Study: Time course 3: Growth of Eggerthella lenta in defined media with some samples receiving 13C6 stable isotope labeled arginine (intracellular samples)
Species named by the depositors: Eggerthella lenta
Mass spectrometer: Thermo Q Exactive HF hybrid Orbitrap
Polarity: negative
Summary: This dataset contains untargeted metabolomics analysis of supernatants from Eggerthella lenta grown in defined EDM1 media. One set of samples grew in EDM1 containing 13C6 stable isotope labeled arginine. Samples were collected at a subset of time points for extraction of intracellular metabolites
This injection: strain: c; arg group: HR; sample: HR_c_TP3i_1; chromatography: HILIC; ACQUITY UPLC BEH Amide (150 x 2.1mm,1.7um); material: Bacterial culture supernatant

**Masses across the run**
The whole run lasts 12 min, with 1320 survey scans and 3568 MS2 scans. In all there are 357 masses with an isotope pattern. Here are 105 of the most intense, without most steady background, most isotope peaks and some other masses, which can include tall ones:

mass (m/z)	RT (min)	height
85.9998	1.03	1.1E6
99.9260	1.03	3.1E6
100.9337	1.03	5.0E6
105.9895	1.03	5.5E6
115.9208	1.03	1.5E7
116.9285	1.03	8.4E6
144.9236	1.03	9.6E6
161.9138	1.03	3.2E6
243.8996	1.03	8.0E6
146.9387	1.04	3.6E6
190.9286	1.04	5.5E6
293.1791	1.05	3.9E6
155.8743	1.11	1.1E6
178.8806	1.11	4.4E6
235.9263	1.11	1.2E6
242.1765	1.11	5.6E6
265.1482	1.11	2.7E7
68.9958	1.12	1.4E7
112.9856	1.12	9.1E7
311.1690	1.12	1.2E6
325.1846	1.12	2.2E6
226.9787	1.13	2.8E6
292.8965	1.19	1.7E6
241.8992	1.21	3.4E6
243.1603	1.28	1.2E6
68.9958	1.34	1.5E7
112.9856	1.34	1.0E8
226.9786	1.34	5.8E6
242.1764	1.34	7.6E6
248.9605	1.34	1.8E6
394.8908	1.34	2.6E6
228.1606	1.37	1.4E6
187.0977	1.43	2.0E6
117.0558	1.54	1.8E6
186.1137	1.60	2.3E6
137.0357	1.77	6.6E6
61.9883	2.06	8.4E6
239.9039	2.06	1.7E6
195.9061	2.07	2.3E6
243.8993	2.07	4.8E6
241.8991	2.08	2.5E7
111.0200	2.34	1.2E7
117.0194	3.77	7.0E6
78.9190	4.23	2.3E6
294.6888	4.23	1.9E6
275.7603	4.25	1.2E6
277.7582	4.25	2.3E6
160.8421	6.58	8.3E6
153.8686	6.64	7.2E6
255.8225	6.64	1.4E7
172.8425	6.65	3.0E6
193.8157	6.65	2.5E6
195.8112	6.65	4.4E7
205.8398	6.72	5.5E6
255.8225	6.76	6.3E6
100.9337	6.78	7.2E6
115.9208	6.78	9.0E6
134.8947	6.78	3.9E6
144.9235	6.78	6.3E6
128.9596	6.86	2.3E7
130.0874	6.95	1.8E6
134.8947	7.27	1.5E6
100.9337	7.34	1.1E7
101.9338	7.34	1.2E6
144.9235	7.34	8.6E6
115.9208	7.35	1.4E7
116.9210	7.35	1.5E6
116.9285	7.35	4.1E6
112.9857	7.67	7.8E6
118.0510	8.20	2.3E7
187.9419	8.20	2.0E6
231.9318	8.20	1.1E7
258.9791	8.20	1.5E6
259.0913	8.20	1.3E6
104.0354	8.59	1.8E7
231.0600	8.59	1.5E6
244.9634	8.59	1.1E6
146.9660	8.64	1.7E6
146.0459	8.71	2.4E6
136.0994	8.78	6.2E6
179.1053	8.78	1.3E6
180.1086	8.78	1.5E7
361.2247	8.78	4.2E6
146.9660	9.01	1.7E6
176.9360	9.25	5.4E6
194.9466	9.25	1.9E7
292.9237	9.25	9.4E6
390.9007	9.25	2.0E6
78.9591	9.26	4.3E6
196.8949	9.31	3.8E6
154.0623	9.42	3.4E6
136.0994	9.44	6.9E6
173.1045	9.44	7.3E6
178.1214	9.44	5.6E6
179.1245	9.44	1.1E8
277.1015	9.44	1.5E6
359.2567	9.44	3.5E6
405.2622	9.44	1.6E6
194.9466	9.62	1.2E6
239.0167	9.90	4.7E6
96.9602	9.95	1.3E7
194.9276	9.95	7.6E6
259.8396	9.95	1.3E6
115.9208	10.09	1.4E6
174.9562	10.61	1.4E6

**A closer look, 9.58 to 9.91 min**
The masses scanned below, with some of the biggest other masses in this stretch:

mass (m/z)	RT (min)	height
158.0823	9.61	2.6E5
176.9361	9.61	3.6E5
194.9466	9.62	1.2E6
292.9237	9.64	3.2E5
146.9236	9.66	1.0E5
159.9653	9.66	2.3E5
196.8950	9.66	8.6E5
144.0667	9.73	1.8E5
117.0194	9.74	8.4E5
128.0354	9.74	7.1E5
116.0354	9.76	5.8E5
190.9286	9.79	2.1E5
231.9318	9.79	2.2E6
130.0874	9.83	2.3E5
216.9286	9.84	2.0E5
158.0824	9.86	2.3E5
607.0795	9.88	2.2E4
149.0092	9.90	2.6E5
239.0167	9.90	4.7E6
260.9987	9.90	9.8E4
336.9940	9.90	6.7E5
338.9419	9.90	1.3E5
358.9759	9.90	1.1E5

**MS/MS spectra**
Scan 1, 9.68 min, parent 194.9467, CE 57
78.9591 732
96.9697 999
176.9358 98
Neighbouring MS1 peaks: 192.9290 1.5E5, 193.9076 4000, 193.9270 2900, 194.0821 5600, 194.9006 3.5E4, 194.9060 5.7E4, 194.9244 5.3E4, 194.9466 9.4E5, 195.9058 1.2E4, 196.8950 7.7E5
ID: Likely inorganic or metal-containing ion.

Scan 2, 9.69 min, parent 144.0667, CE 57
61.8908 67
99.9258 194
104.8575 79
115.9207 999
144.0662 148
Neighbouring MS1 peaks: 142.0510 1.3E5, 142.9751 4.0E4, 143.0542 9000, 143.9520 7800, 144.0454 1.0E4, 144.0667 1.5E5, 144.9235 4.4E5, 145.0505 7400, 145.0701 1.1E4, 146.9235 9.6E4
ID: Tentative composition C6H10NO3-. Some main peaks are unassigned, so the spectrum may be mixed.

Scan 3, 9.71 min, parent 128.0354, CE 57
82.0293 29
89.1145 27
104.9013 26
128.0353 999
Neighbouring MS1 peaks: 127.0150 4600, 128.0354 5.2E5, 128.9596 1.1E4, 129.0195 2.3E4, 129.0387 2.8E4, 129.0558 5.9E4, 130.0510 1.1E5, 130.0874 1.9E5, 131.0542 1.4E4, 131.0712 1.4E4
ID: Composition C5H6NO3-; not identified further.

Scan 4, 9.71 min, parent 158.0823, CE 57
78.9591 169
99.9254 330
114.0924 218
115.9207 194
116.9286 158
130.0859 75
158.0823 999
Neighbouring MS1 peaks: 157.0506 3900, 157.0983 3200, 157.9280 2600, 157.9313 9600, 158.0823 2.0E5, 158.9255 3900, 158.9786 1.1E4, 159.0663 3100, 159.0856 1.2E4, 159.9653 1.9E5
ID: Ion C7H12NO3-, likely [M-H]- of C7H13NO3; structure open.

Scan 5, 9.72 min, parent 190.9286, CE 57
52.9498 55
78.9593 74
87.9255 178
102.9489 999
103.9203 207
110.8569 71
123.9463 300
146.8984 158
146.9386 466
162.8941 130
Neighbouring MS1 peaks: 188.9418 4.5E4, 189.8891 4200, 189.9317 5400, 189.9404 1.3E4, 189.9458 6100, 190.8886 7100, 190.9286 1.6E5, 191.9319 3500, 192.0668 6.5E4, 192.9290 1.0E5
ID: Likely inorganic or metal-containing ion.

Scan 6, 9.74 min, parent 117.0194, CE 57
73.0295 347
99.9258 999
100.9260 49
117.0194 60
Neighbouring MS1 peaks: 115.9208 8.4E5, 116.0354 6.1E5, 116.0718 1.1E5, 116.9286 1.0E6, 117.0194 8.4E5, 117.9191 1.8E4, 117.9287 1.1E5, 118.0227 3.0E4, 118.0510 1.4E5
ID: [M-H]- of C4H6O4, probably Succinic acid, O=C(O)CCC(=O)O. The spectrum may be mixed.

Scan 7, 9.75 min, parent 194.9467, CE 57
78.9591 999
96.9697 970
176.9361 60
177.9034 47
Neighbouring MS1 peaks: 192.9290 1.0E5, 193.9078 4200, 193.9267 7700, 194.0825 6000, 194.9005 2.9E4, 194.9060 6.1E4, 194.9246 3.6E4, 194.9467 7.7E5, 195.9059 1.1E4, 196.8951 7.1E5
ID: Likely inorganic or metal-containing ion.

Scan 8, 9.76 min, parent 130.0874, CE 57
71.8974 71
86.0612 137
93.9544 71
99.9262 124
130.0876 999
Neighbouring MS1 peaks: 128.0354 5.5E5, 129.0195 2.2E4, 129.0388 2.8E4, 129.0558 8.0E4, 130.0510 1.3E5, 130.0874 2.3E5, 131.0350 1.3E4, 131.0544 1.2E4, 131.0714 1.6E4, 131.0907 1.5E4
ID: Ion C6H12NO2-, likely [M-H]- of C6H13NO2; structure open.

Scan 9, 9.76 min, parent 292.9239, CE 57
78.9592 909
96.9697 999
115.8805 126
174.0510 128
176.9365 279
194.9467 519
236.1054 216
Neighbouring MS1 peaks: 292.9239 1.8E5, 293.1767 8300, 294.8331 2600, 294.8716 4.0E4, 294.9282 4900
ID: Likely inorganic or metal-containing ion.

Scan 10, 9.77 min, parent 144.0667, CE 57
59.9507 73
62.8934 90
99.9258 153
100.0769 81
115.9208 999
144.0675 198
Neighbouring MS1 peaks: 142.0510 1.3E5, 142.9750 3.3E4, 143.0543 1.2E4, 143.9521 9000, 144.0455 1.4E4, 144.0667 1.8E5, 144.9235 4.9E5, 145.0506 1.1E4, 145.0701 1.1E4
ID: Tentative composition C6H10NO3-. Some main peaks are unassigned, so the spectrum may be mixed.

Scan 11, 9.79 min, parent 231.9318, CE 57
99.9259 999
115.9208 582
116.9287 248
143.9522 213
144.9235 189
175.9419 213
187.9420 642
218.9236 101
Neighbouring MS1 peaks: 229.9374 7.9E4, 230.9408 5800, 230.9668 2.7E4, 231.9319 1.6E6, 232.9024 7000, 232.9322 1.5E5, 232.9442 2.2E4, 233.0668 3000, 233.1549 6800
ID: Likely inorganic or metal-containing ion.

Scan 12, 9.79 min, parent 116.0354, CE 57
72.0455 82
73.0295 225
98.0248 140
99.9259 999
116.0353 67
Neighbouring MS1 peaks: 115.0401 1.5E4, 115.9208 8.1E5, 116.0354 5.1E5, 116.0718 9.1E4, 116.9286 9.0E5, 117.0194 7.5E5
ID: Composition C4H6NO3-; not identified further. Some main peaks are unassigned, so the spectrum may be mixed. The spectrum may be mixed.

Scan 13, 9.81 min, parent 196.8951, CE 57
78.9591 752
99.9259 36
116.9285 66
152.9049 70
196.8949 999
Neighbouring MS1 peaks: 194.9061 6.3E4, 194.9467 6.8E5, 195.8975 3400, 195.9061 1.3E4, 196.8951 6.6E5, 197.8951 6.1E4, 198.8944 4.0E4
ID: Likely inorganic or metal-containing ion. A better scan would help confirm this.

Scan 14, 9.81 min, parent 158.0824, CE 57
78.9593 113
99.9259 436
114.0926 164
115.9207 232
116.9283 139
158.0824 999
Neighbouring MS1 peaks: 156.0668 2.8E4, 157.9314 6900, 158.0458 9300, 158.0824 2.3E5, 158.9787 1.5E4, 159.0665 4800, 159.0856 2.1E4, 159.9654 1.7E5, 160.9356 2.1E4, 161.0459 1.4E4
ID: Likely inorganic or metal-containing ion.

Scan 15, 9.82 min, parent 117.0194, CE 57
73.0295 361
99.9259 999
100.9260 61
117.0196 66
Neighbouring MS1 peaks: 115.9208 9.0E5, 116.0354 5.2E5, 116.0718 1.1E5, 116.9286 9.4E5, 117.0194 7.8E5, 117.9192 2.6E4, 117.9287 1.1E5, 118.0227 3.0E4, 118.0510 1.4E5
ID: [M-H]- of C4H6O4, probably Succinic acid, O=C(O)CCC(=O)O. The spectrum may be mixed.

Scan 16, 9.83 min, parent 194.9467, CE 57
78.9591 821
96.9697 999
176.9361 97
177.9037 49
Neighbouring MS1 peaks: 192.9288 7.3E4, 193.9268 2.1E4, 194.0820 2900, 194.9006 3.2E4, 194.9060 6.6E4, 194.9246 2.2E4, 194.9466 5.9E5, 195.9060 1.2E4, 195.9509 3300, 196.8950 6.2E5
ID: Likely inorganic or metal-containing ion.

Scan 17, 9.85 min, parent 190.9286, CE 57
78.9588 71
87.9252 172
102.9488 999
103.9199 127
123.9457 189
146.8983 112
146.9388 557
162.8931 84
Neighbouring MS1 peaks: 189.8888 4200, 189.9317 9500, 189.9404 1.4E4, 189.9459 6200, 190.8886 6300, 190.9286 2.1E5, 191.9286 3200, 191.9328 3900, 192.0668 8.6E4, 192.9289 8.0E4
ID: Likely inorganic or metal-containing ion.

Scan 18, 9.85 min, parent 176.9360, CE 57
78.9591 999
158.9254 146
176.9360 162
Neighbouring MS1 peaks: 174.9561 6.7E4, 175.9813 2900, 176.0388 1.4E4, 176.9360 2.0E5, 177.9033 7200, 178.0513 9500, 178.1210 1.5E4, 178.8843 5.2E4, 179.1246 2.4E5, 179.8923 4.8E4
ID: Precursor loses H2O to 158.9254, H3PO4 to 78.9591.

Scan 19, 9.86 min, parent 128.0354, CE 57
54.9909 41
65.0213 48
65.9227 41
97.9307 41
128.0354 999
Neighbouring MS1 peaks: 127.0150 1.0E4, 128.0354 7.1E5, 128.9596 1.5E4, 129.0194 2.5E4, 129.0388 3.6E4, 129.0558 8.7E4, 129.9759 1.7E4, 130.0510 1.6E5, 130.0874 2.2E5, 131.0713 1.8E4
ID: Tentative composition C5H6NO3-.

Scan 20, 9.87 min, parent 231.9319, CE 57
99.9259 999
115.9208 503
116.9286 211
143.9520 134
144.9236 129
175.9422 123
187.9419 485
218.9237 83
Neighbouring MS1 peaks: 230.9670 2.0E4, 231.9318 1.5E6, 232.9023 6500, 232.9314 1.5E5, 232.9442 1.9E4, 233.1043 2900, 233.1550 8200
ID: Likely inorganic or metal-containing ion.

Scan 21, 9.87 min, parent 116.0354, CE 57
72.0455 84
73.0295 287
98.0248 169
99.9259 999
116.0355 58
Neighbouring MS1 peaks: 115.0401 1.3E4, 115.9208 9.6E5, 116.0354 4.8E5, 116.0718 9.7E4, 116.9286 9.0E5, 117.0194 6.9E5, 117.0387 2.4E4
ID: Composition C4H6NO3-; not identified further. Some main peaks are unassigned, so the spectrum may be mixed. The spectrum may be mixed.

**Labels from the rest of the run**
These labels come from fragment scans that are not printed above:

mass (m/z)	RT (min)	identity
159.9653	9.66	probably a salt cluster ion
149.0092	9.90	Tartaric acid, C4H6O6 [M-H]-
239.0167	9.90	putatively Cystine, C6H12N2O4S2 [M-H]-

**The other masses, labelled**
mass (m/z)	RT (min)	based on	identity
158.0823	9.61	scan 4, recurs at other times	probably C7H13NO3 [M-H]- (perhaps background, or a peak's tail)
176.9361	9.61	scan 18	unknown
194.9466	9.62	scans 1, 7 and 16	probably an inorganic or metal-containing ion
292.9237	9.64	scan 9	probably an inorganic or metal-containing ion
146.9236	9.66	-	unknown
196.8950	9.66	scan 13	probably an inorganic or metal-containing ion
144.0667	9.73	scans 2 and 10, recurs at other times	tentatively C6H10NO3- (the spectrum may be mixed) (perhaps background, or a peak's tail)
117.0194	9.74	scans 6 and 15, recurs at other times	likely Succinic acid, C4H6O4 [M-H]- (the spectrum may be mixed) (perhaps background, or a peak's tail)
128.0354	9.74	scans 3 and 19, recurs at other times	probably C5H6NO3- (perhaps background, or a peak's tail)
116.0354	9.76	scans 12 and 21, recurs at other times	probably C4H6NO3- (the spectrum may be mixed) (perhaps background, or a peak's tail)
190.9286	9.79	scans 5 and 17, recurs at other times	probably an inorganic or metal-containing ion (perhaps background, or a peak's tail)
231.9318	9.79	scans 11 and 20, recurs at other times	probably an inorganic or metal-containing ion (perhaps background, or a peak's tail)
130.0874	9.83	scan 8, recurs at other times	probably C6H13NO2 [M-H]- (perhaps background, or a peak's tail)
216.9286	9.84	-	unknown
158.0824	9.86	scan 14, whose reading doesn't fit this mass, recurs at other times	unknown (perhaps background, or a peak's tail)
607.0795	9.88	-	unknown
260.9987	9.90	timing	probably [M+Na-2H]- of the molecule that gives 239.0167 (putatively Cystine)
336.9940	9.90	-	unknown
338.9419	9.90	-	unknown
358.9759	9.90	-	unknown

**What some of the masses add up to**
- At 9.90 min, 2 masses probably come from one molecule, putatively Cystine (C6H12N2O4S2): 239.0167 [M-H]- and 260.9987 [M+Na-2H]-.